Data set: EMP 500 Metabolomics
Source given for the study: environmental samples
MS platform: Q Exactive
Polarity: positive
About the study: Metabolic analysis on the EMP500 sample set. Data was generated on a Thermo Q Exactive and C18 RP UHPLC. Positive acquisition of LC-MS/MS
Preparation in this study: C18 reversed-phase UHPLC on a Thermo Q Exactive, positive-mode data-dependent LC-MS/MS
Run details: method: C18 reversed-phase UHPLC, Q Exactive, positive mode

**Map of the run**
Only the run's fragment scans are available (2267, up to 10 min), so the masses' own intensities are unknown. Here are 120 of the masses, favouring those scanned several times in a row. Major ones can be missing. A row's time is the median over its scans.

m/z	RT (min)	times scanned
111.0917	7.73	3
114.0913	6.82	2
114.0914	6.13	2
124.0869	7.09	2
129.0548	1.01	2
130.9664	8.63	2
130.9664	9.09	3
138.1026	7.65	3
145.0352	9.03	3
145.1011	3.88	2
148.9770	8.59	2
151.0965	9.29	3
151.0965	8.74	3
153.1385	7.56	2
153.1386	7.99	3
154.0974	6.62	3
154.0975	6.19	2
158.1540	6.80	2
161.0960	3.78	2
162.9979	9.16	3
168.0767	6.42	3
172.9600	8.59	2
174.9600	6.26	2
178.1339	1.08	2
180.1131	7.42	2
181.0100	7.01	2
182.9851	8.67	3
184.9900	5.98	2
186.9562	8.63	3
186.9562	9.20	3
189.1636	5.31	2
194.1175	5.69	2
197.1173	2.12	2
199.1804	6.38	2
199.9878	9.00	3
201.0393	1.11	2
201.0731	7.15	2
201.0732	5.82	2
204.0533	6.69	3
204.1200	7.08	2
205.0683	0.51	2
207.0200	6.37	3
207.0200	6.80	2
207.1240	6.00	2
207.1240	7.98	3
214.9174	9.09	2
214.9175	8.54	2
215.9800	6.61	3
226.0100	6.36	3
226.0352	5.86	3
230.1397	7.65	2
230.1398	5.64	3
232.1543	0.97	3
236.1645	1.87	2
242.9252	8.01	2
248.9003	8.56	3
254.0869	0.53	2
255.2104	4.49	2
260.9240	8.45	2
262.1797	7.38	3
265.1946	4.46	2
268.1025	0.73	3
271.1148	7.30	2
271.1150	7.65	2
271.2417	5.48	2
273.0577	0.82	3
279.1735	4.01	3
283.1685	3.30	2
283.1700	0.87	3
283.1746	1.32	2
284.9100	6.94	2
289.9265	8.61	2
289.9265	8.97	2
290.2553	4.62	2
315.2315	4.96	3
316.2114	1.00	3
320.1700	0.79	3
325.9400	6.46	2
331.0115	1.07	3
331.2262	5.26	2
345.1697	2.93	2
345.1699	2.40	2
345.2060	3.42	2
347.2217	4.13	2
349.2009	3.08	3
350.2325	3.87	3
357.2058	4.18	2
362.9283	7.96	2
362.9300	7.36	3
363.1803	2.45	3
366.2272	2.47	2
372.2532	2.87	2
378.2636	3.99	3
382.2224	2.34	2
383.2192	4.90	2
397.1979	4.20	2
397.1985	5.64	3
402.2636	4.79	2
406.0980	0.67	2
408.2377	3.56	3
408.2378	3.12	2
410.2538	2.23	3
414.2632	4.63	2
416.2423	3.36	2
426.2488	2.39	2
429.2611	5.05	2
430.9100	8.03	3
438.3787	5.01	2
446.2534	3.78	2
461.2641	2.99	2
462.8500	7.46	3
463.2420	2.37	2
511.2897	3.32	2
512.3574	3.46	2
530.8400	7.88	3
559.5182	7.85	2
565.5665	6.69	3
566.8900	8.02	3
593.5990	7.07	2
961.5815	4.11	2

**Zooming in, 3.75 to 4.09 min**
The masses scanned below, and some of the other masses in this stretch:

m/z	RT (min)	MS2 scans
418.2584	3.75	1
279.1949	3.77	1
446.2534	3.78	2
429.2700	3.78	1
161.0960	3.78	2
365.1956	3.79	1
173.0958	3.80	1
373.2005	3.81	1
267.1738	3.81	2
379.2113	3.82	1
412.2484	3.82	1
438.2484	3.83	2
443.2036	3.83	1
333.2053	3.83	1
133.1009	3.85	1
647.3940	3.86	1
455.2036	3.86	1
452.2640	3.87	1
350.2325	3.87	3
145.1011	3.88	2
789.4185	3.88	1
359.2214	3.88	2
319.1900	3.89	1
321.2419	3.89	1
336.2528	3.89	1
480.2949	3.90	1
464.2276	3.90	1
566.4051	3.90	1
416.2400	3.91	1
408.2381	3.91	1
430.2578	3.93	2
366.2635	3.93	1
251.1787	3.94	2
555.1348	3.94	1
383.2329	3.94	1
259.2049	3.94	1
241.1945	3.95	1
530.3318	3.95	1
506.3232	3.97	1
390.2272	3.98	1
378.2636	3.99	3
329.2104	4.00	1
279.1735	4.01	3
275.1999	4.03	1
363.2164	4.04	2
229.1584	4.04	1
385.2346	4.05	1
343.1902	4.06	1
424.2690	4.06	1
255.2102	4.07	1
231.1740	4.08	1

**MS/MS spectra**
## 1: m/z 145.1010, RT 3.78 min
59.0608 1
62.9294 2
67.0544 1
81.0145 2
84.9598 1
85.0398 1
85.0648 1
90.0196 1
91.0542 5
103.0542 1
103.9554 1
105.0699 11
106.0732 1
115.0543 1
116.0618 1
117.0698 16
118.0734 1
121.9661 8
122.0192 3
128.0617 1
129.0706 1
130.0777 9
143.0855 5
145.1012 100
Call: Composition C11H13+; not identified further. Confidence 1.00.
Peak formulas, by exact mass:
- 67.0544 C5H7+ (C6H6 lost)
- 91.0542 C7H7+ (C4H6 lost)
- 105.0699 C8H9+ (C3H4 lost)
- 115.0543 C9H7+ (C2H6 lost)
- 117.0698 C9H9+ (C2H4 lost)
- 129.0706 C10H9+ (CH4 lost)
- 130.0777 C10H10+•
- 145.1012 C11H13+ precursor

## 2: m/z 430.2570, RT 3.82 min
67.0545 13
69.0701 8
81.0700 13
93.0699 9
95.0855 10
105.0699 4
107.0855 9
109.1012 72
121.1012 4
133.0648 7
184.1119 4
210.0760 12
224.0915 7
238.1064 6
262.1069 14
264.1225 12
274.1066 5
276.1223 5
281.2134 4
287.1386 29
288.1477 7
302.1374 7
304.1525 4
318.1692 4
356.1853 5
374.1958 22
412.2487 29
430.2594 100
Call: Best ion formula, uncertain: C25H36NO5+. Confidence 0.50.
Ranked candidates for C25H35NO5 [M+H]+:
- SMTP-1, CC(C)=CCCC(C)=CCCC1(C)Oc2c(c(O)cc3c2CN(CCO)C3=O)CC1O: 0.11
- Stachybotramide, CC1CCC2C(C)(C)C(O)CCC2(C)C12Cc1c(O)cc3c(c1O2)CN(CCO)C3=O: 0.05
- other: 0.84
Peak formulas, by exact mass:
- 67.0545 C5H7+
- 69.0701 C5H9+
- 81.0700 C6H9+
- 93.0699 C7H9+
- 95.0855 C7H11+
- 105.0699 C8H9+
- 107.0855 C8H11+
- 109.1012 C8H13+
- 121.1012 C9H13+
- 133.0648 C9H9O+
- 184.1119 C13H14N+
- 210.0760 C10H12NO4+
- 224.0915 C11H14NO4+
- 238.1064 C12H16NO4+ (C13H20O lost)
- 262.1069 C14H16NO4+ (C11H20O lost)
- 264.1225 C14H18NO4+ (C11H18O lost)
- 274.1066 C15H16NO4+ (C10H20O lost)
- 276.1223 C15H18NO4+ (C10H18O lost)
- 302.1374 C17H20NO4+ (C8H16O lost)
- 318.1692 C18H24NO4+ (C7H12O lost)
- 356.1853 C21H26NO4+ (C4H10O lost)
- 374.1958 C21H28NO5+ (C4H8 lost)
- 412.2487 C25H34NO4+ (H2O lost)
- 430.2594 C25H36NO5+ precursor

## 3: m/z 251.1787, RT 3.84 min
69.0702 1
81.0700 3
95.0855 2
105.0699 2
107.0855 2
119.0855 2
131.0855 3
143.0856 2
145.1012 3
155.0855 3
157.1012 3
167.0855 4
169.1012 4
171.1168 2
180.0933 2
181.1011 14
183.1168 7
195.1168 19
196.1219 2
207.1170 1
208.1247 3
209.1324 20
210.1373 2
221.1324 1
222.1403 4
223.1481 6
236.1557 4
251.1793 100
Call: Composition C19H23+; not identified further. Confidence 0.92.
Peak formulas, by exact mass:
- 69.0702 C5H9+ (C14H14 lost)
- 81.0700 C6H9+ (C13H14 lost)
- 95.0855 C7H11+ (C12H12 lost)
- 105.0699 C8H9+ (C11H14 lost)
- 107.0855 C8H11+ (C11H12 lost)
- 119.0855 C9H11+ (C10H12 lost)
- 131.0855 C10H11+ (C9H12 lost)
- 143.0856 C11H11+ (C8H12 lost)
- 145.1012 C11H13+ (C8H10 lost)
- 155.0855 C12H11+ (C7H12 lost)
- 157.1012 C12H13+ (C7H10 lost)
- 167.0855 C13H11+ (C6H12 lost)
- 169.1012 C13H13+ (C6H10 lost)
- 171.1168 C13H15+ (C6H8 lost)
- 181.1011 C14H13+ (C5H10 lost)
- 183.1168 C14H15+ (C5H8 lost)
- 195.1168 C15H15+ (C4H8 lost)
- 207.1170 C16H15+ (C3H8 lost)
- 208.1247 C16H16+•
- 209.1324 C16H17+ (C3H6 lost)
- 221.1324 C17H17+ (C2H6 lost)
- 222.1403 C17H18+•
- 223.1481 C17H19+ (C2H4 lost)
- 236.1557 C18H20+•
- 251.1793 C19H23+ precursor

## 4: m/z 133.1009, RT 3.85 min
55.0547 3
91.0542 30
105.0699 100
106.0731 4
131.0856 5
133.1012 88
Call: Composition C10H13+; not identified further. Confidence 1.00.
Peak formulas, by exact mass:
- 91.0542 C7H7+ (C3H6 lost)
- 105.0699 C8H9+ (C2H4 lost)
- 133.1012 C10H13+ precursor

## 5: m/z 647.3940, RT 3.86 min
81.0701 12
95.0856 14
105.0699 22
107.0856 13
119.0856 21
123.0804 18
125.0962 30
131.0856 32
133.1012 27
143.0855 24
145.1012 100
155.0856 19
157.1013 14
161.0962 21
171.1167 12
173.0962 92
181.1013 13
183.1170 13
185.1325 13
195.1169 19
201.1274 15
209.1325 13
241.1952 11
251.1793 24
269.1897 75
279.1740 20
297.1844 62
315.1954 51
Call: By mass alone: 171.1167 C13H15+, 157.1013 C12H13+, 155.0856 C12H11+, 145.1012 C11H13+, 143.0855 C11H11+, 133.1012 C10H13+, 131.0856 C10H11+, 119.0856 C9H11+, 107.0856 C8H11+, 105.0699 C8H9+, 95.0856 C7H11+, 81.0701 C6H9+. Ranked ion formulas (unconfirmed): C40H55O7+, score 0.47. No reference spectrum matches.

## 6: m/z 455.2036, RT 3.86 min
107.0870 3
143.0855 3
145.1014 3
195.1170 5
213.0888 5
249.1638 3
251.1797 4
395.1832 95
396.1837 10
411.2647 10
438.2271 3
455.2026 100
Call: Likely formula C24H32O7 ([M+Na]+, ion C24H32NaO7+). Confidence 0.92.
Peak formulas, by exact mass:
- 195.1170 C15H15+
- 213.0888 C12H14NaO2+
- 395.1832 C22H28NaO5+ (C2H4O2 lost)
- 455.2026 C24H32NaO7+ precursor

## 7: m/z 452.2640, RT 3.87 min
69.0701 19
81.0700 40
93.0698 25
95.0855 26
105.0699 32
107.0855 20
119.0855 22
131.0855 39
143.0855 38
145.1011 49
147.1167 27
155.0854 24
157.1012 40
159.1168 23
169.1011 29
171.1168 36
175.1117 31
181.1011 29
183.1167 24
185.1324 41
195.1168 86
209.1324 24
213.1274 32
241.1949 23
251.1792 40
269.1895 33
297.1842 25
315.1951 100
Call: Likely formula C24H34O7 ([M+NH4]+, ion C24H38NO7+). Confidence 1.00.
Peak formulas, by exact mass:
- 69.0701 C5H9+
- 81.0700 C6H9+
- 93.0698 C7H9+
- 95.0855 C7H11+
- 105.0699 C8H9+
- 107.0855 C8H11+
- 119.0855 C9H11+
- 131.0855 C10H11+
- 143.0855 C11H11+
- 145.1011 C11H13+
- 147.1167 C11H15+
- 155.0854 C12H11+
- 157.1012 C12H13+
- 159.1168 C12H15+
- 169.1011 C13H13+
- 171.1168 C13H15+
- 175.1117 C12H15O+
- 181.1011 C14H13+
- 183.1167 C14H15+
- 185.1324 C14H17+
- 195.1168 C15H15+
- 209.1324 C16H17+
- 213.1274 C15H17O+
- 241.1949 C18H25+
- 269.1895 C19H25O+ (C5H13NO6 lost)
- 315.1951 C20H27O3+ (C4H11NO4 lost)

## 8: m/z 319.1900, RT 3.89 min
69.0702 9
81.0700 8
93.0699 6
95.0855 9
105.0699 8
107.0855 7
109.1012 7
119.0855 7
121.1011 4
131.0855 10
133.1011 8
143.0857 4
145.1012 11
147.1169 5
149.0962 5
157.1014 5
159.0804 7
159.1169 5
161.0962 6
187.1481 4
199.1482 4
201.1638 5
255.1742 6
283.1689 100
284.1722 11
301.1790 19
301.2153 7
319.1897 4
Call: Likely formula C19H26O4 ([M+H]+, ion C19H27O4+). Confidence 0.72.
Ranked candidates for C19H26O4 [M+H]+:
- CC12CC(O)C(O)CC1CCC1=C2CC(=O)C2(C)CC(=O)CC12: 0.08
- 9alpha,14alpha-dihydroxyandrostenedione, CC12CCC3(O)C(CCC4=CC(=O)CCC43C)C1(O)CCC2=O: 0.03
- other: 0.89
Peak formulas, by exact mass:
- 69.0702 C5H9+
- 81.0700 C6H9+
- 93.0699 C7H9+
- 95.0855 C7H11+
- 105.0699 C8H9+
- 107.0855 C8H11+
- 109.1012 C8H13+
- 119.0855 C9H11+
- 121.1011 C9H13+ (C10H14O4 lost)
- 131.0855 C10H11+ (C9H16O4 lost)
- 133.1011 C10H13+ (C9H14O4 lost)
- 143.0857 C11H11+ (C8H16O4 lost)
- 145.1012 C11H13+ (C8H14O4 lost)
- 147.1169 C11H15+ (C8H12O4 lost)
- 149.0962 C10H13O+ (C9H14O3 lost)
- 157.1014 C12H13+ (C7H14O4 lost)
- 159.0804 C11H11O+ (C8H16O3 lost)
- 159.1169 C12H15+ (C7H12O4 lost)
- 161.0962 C11H13O+ (C8H14O3 lost)
- 187.1481 C14H19+ (C5H8O4 lost)
- 199.1482 C15H19+ (C4H8O4 lost)
- 201.1638 C15H21+ (C4H6O4 lost)
- 255.1742 C18H23O+ (CH2O2 + H2O lost)
- 283.1689 C19H23O2+ (2 H2O lost)
- 301.1790 C19H25O3+ (H2O lost)
- 319.1897 C19H27O4+ precursor

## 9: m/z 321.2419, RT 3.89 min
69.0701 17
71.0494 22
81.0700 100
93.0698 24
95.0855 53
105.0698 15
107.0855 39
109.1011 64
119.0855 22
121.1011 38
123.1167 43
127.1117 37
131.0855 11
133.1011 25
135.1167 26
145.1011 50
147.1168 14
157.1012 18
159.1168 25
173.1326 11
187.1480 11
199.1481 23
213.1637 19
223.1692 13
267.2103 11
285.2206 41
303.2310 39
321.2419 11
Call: Composition C20H33O3+; not identified further. Confidence 1.00.
Peak formulas, by exact mass:
- 69.0701 C5H9+
- 71.0494 C4H7O+
- 81.0700 C6H9+
- 93.0698 C7H9+
- 95.0855 C7H11+
- 105.0698 C8H9+
- 107.0855 C8H11+
- 109.1011 C8H13+
- 119.0855 C9H11+
- 121.1011 C9H13+
- 123.1167 C9H15+ (C11H18O3 lost)
- 127.1117 C8H15O+ (C12H18O2 lost)
- 131.0855 C10H11+ (C10H22O3 lost)
- 133.1011 C10H13+ (C10H20O3 lost)
- 135.1167 C10H15+ (C10H18O3 lost)
- 145.1011 C11H13+ (C9H20O3 lost)
- 147.1168 C11H15+ (C9H18O3 lost)
- 157.1012 C12H13+
- 159.1168 C12H15+ (C8H18O3 lost)
- 173.1326 C13H17+ (C7H16O3 lost)
- 187.1480 C14H19+ (C6H14O3 lost)
- 223.1692 C14H23O2+ (C6H10O lost)
- 267.2103 C20H27+ (3 H2O lost)
- 285.2206 C20H29O+ (2 H2O lost)
- 303.2310 C20H31O2+ (H2O lost)
- 321.2419 C20H33O3+ precursor

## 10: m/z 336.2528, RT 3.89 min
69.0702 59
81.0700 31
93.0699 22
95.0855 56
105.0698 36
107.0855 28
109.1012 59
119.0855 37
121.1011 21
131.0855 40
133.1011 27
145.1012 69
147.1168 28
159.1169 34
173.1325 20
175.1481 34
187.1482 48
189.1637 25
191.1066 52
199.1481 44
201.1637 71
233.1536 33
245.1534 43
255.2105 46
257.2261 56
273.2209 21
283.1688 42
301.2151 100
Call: Likely formula C20H30O3 ([M+NH4]+, ion C20H34NO3+). Confidence 0.99.
Peak formulas, by exact mass:
- 69.0702 C5H9+
- 81.0700 C6H9+
- 93.0699 C7H9+
- 95.0855 C7H11+
- 105.0698 C8H9+
- 107.0855 C8H11+
- 109.1012 C8H13+
- 119.0855 C9H11+
- 121.1011 C9H13+
- 131.0855 C10H11+
- 133.1011 C10H13+
- 145.1012 C11H13+ (C9H21NO3 lost)
- 147.1168 C11H15+ (C9H19NO3 lost)
- 159.1169 C12H15+ (C8H19NO3 lost)
- 173.1325 C13H17+ (C7H17NO3 lost)
- 175.1481 C13H19+ (C7H15NO3 lost)
- 187.1482 C14H19+ (C6H15NO3 lost)
- 189.1637 C14H21+ (C6H13NO3 lost)
- 191.1066 C12H15O2+ (C8H19NO lost)
- 201.1637 C15H21+ (C5H13NO3 lost)
- 233.1536 C15H21O2+ (C5H13NO lost)
- 255.2105 C19H27+
- 257.2261 C19H29+ (CH5NO3 lost)
- 273.2209 C19H29O+ (CH5NO2 lost)
- 301.2151 C20H29O2+ (H2O + NH3 lost)

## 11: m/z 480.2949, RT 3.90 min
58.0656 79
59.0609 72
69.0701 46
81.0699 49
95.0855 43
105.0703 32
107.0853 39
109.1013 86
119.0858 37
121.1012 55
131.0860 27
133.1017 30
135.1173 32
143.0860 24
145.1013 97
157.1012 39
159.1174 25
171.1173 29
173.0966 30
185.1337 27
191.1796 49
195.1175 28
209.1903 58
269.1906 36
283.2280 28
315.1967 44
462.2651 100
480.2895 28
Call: Composition C26H42NO7+; not identified further. Confidence 1.00.
Peak formulas, by exact mass:
- 69.0701 C5H9+
- 81.0699 C6H9+
- 95.0855 C7H11+
- 105.0703 C8H9+
- 107.0853 C8H11+
- 109.1013 C8H13+
- 119.0858 C9H11+
- 121.1012 C9H13+
- 131.0860 C10H11+
- 133.1017 C10H13+
- 135.1173 C10H15+
- 143.0860 C11H11+
- 145.1013 C11H13+
- 157.1012 C12H13+
- 159.1174 C12H15+
- 171.1173 C13H15+
- 173.0966 C12H13O+
- 191.1796 C14H23+
- 195.1175 C15H15+
- 209.1903 C14H25O+
- 269.1906 C19H25O+
- 283.2280 C17H31O3+ (C9H11NO4 lost)
- 315.1967 C20H27O3+ (C6H15NO4 lost)

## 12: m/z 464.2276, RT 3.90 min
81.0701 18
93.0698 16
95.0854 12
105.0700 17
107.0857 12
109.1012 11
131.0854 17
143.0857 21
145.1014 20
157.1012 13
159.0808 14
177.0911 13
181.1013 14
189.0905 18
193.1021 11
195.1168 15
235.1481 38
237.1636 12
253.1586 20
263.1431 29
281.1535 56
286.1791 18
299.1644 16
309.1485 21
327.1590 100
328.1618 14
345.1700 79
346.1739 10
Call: Likely formula C24H30O8 ([M+NH4]+, ion C24H34NO8+). Confidence 1.00.
Peak formulas, by exact mass:
- 81.0701 C6H9+
- 93.0698 C7H9+
- 95.0854 C7H11+
- 105.0700 C8H9+
- 107.0857 C8H11+
- 109.1012 C8H13+
- 131.0854 C10H11+
- 143.0857 C11H11+
- 145.1014 C11H13+
- 157.1012 C12H13+
- 159.0808 C11H11O+
- 177.0911 C11H13O2+
- 181.1013 C14H13+
- 189.0905 C12H13O2+
- 193.1021 C15H13+
- 195.1168 C15H15+
- 235.1481 C18H19+
- 237.1636 C18H21+
- 253.1586 C18H21O+
- 281.1535 C19H21O2+ (C5H13NO6 lost)
- 286.1791 C18H24NO2+ (C6H10O6 lost)
- 299.1644 C19H23O3+ (C5H11NO5 lost)
- 327.1590 C20H23O4+ (C4H11NO4 lost)
- 345.1700 C20H25O5+ (C4H9NO3 lost)

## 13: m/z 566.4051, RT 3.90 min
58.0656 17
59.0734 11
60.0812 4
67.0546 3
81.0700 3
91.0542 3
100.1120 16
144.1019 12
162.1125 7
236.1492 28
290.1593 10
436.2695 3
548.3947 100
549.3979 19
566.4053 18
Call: Likely formula C32H55NO7 ([M+H]+, ion C32H56NO7+). Confidence 0.81.
Peak formulas, by exact mass:
- 58.0656 C3H8N+
- 60.0812 C3H10N+
- 100.1120 C6H14N+
- 144.1019 C7H14NO2+
- 162.1125 C7H16NO3+
- 236.1492 C10H22NO5+
- 290.1593 C13H24NO6+
- 548.3947 C32H54NO6+ (H2O lost)
- 566.4053 C32H56NO7+ precursor

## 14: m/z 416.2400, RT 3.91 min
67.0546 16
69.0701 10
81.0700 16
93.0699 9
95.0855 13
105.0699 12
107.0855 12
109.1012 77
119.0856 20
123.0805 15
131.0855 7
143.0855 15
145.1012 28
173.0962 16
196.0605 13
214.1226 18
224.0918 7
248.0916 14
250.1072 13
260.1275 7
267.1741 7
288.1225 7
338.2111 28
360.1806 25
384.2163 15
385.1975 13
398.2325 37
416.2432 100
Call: Neutral losses: CH5N to 385.1975. By mass alone: 145.1012 C11H13+, 143.0855 C11H11+, 131.0855 C10H11+, 119.0856 C9H11+, 109.1012 C8H13+, 107.0855 C8H11+, 105.0699 C8H9+, 95.0855 C7H11+, 93.0699 C7H9+, 81.0700 C6H9+, 69.0701 C5H9+, 67.0546 C5H7+. Ranked ion formulas (unconfirmed): C22H35NNaO5+, score 0.49. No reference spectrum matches.

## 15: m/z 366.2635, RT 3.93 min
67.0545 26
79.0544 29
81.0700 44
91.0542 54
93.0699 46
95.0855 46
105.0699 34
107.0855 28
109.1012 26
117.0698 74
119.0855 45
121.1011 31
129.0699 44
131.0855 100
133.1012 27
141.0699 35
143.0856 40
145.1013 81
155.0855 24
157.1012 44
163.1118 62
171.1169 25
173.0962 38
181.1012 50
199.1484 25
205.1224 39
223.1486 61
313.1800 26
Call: Likely formula C21H32O4 ([M+NH4]+, ion C21H36NO4+). Confidence 0.95.
Peak formulas, by exact mass:
- 67.0545 C5H7+
- 79.0544 C6H7+
- 81.0700 C6H9+
- 91.0542 C7H7+
- 93.0699 C7H9+
- 95.0855 C7H11+
- 105.0699 C8H9+
- 107.0855 C8H11+
- 109.1012 C8H13+
- 117.0698 C9H9+
- 119.0855 C9H11+
- 121.1011 C9H13+
- 129.0699 C10H9+
- 131.0855 C10H11+
- 133.1012 C10H13+
- 141.0699 C11H9+
- 143.0856 C11H11+
- 145.1013 C11H13+
- 155.0855 C12H11+
- 157.1012 C12H13+
- 163.1118 C11H15O+
- 171.1169 C13H15+
- 173.0962 C12H13O+
- 181.1012 C14H13+
- 199.1484 C15H19+
- 205.1224 C13H17O2+ (C8H19NO2 lost)

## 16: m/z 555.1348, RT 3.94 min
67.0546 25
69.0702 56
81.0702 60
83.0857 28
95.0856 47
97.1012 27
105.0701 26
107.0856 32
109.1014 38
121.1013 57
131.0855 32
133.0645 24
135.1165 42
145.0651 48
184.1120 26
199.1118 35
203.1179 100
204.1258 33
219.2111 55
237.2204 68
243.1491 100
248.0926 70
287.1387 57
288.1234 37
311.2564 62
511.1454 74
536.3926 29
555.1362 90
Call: Neutral losses: CO2 to 511.1454. By mass alone: 135.1165 C10H15+, 131.0855 C10H11+, 121.1013 C9H13+, 109.1014 C8H13+, 107.0856 C8H11+, 105.0701 C8H9+, 97.1012 C7H13+, 95.0856 C7H11+, 83.0857 C6H11+, 81.0702 C6H9+, 69.0702 C5H9+, 67.0546 C5H7+. No formula scored well. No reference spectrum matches.

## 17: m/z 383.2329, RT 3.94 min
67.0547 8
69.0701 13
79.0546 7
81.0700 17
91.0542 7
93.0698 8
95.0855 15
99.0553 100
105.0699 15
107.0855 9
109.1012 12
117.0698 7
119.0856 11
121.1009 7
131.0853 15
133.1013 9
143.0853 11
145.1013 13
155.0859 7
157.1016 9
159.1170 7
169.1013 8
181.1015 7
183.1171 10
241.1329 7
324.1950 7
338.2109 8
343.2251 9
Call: Ranked ion formulas (unconfirmed): C23H31N2O3+, score 0.66. If right, neutral C23H30N2O3, [M+H]+. Assuming C23H31N2O3+: fragment formulas: 343.2251 C22H31O3+, 338.2109 C22H28NO2+, 324.1950 C21H26NO2+, 241.1329 C15H17N2O+, 183.1171 C14H15+, 181.1015 C14H13+, 169.1013 C13H13+, 159.1170 C12H15+, 157.1016 C12H13+, 155.0859 C12H11+, 145.1013 C11H13+, 143.0853 C11H11+, 133.1013 C10H13+, 131.0853 C10H11+, 121.1009 C9H13+, 119.0856 C9H11+, 117.0698 C9H9+, 109.1012 C8H13+, 107.0855 C8H11+, 105.0699 C8H9+, 99.0553 C4H7N2O+, 95.0855 C7H11+, 93.0698 C7H9+, 91.0542 C7H7+, 81.0700 C6H9+, 79.0546 C6H7+, 69.0701 C5H9+, 67.0547 C5H7+. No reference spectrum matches.

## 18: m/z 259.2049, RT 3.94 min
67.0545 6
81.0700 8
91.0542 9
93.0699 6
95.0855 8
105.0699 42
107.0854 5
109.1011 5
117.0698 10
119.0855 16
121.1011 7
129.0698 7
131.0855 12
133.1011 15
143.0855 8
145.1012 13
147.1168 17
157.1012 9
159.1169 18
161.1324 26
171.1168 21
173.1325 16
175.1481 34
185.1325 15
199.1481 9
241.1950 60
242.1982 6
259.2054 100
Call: Composition C18H27O+; not identified further. Confidence 1.00. Class: Fatty Acyls.
Peak formulas, by exact mass:
- 67.0545 C5H7+ (C13H20O lost)
- 81.0700 C6H9+ (C12H18O lost)
- 91.0542 C7H7+ (C11H20O lost)
- 93.0699 C7H9+ (C11H18O lost)
- 95.0855 C7H11+ (C11H16O lost)
- 105.0699 C8H9+ (C10H18O lost)
- 107.0854 C8H11+ (C10H16O lost)
- 109.1011 C8H13+ (C10H14O lost)
- 117.0698 C9H9+ (C9H18O lost)
- 119.0855 C9H11+ (C9H16O lost)
- 121.1011 C9H13+ (C9H14O lost)
- 129.0698 C10H9+ (C8H18O lost)
- 131.0855 C10H11+ (C8H16O lost)
- 133.1011 C10H13+ (C8H14O lost)
- 143.0855 C11H11+ (C7H16O lost)
- 145.1012 C11H13+ (C7H14O lost)
- 147.1168 C11H15+ (C7H12O lost)
- 157.1012 C12H13+ (C6H14O lost)
- 159.1169 C12H15+ (C6H12O lost)
- 161.1324 C12H17+ (C6H10O lost)
- 171.1168 C13H15+ (C5H12O lost)
- 173.1325 C13H17+ (C5H10O lost)
- 175.1481 C13H19+ (C5H8O lost)
- 185.1325 C14H17+ (C4H10O lost)
- 199.1481 C15H19+ (C3H8O lost)
- 241.1950 C18H25+ (H2O lost)
- 259.2054 C18H27O+ precursor

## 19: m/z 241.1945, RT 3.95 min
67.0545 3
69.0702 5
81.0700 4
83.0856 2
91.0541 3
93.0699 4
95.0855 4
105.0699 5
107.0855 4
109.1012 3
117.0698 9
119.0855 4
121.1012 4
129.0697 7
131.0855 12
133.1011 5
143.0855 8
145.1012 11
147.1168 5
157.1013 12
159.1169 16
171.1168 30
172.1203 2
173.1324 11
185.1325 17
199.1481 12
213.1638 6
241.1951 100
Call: Composition C18H25+; not identified further. Confidence 0.99.
Peak formulas, by exact mass:
- 67.0545 C5H7+ (C13H18 lost)
- 69.0702 C5H9+ (C13H16 lost)
- 81.0700 C6H9+ (C12H16 lost)
- 83.0856 C6H11+ (C12H14 lost)
- 91.0541 C7H7+ (C11H18 lost)
- 93.0699 C7H9+ (C11H16 lost)
- 95.0855 C7H11+ (C11H14 lost)
- 105.0699 C8H9+ (C10H16 lost)
- 107.0855 C8H11+ (C10H14 lost)
- 109.1012 C8H13+ (C10H12 lost)
- 117.0698 C9H9+ (C9H16 lost)
- 119.0855 C9H11+ (C9H14 lost)
- 121.1012 C9H13+ (C9H12 lost)
- 129.0697 C10H9+ (C8H16 lost)
- 131.0855 C10H11+ (C8H14 lost)
- 133.1011 C10H13+ (C8H12 lost)
- 143.0855 C11H11+ (C7H14 lost)
- 145.1012 C11H13+ (C7H12 lost)
- 147.1168 C11H15+ (C7H10 lost)
- 157.1013 C12H13+ (C6H12 lost)
- 159.1169 C12H15+ (C6H10 lost)
- 171.1168 C13H15+ (C5H10 lost)
- 173.1324 C13H17+ (C5H8 lost)
- 185.1325 C14H17+ (C4H8 lost)
- 199.1481 C15H19+ (C3H6 lost)
- 213.1638 C16H21+ (C2H4 lost)
- 241.1951 C18H25+ precursor

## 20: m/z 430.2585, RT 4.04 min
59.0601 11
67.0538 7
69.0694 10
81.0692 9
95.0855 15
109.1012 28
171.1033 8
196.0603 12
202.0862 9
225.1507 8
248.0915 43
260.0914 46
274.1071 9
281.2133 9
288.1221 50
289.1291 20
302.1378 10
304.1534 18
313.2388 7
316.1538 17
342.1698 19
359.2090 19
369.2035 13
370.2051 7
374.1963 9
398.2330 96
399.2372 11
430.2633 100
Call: Neutral losses: CH4O to 398.2330. By mass alone: 109.1012 C8H13+, 95.0855 C7H11+, 81.0692 C6H9+, 69.0694 C5H9+, 67.0538 C5H7+, 59.0601 C2H7N2+. No formula scored well. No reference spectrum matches.

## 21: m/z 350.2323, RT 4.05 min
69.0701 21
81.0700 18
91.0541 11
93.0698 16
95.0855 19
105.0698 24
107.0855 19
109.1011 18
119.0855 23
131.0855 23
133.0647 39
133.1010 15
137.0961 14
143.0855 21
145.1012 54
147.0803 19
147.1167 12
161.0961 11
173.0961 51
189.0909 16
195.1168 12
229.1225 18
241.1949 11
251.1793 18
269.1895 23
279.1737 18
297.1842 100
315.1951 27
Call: Likely formula C20H28O4 ([M+NH4]+, ion C20H32NO4+). Confidence 1.00.
Peak formulas, by exact mass:
- 69.0701 C5H9+
- 81.0700 C6H9+
- 91.0541 C7H7+
- 93.0698 C7H9+
- 95.0855 C7H11+
- 105.0698 C8H9+
- 107.0855 C8H11+
- 109.1011 C8H13+
- 119.0855 C9H11+
- 131.0855 C10H11+
- 133.0647 C9H9O+
- 133.1010 C10H13+
- 137.0961 C9H13O+
- 143.0855 C11H11+
- 145.1012 C11H13+
- 147.0803 C10H11O+
- 147.1167 C11H15+
- 161.0961 C11H13O+ (C9H19NO3 lost)
- 173.0961 C12H13O+ (C8H19NO3 lost)
- 189.0909 C12H13O2+ (C8H19NO2 lost)
- 241.1949 C18H25+ (C2H7NO4 lost)
- 251.1793 C19H23+
- 269.1895 C19H25O+
- 279.1737 C20H23O+
- 297.1842 C20H25O2+ (2 H2O + NH3 lost)
- 315.1951 C20H27O3+ (H2O + NH3 lost)

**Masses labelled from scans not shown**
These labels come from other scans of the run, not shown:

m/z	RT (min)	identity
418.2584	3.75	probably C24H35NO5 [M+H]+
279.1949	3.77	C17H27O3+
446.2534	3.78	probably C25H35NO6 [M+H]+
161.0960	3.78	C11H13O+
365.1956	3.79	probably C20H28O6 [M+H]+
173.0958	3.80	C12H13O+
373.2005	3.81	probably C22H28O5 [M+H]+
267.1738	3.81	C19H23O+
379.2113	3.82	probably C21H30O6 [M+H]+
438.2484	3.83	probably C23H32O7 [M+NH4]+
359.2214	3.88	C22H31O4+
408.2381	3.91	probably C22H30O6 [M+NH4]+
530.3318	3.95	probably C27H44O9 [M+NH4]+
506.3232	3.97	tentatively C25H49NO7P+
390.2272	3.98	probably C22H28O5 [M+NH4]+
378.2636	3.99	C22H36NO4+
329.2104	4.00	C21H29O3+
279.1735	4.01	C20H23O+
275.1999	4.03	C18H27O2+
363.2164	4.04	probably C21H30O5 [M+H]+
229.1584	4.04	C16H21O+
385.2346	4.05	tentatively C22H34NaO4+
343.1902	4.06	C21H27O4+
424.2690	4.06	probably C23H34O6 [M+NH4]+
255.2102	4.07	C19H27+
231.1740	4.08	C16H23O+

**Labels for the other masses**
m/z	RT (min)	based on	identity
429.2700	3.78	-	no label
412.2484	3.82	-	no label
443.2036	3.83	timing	probably [M+Na]+ of the molecule that gives 438.2484 (C23H32O7)
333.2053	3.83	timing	probably [M+H]+ of the molecule that gives 350.2325 (C20H28O4)
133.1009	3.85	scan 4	C10H13+
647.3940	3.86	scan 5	no label
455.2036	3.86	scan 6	probably C24H32O7 [M+Na]+
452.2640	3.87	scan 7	probably C24H34O7 [M+NH4]+
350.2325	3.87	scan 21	probably C20H28O4 [M+NH4]+
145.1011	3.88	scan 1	C11H13+
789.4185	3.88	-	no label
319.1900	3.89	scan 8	probably C19H26O4 [M+H]+
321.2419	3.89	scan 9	C20H33O3+
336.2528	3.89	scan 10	probably C20H30O3 [M+NH4]+
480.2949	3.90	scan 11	C26H42NO7+
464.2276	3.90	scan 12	probably C24H30O8 [M+NH4]+
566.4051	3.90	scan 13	probably C32H55NO7 [M+H]+
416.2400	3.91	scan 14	no label
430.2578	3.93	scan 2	tentatively C25H36NO5+
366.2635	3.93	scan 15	probably C21H32O4 [M+NH4]+
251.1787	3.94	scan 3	C19H23+
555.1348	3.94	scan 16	no label
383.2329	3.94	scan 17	no label
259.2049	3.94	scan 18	C18H27O+
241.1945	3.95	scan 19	C18H25+

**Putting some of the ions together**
- At 3.83 min, 2 masses probably come from one molecule, C23H32O7: 438.2484 [M+NH4]+ and 443.2036 [M+Na]+.
- At 3.87 min, 2 masses probably come from one molecule, C20H28O4: 350.2325 [M+NH4]+ and 333.2053 [M+H]+.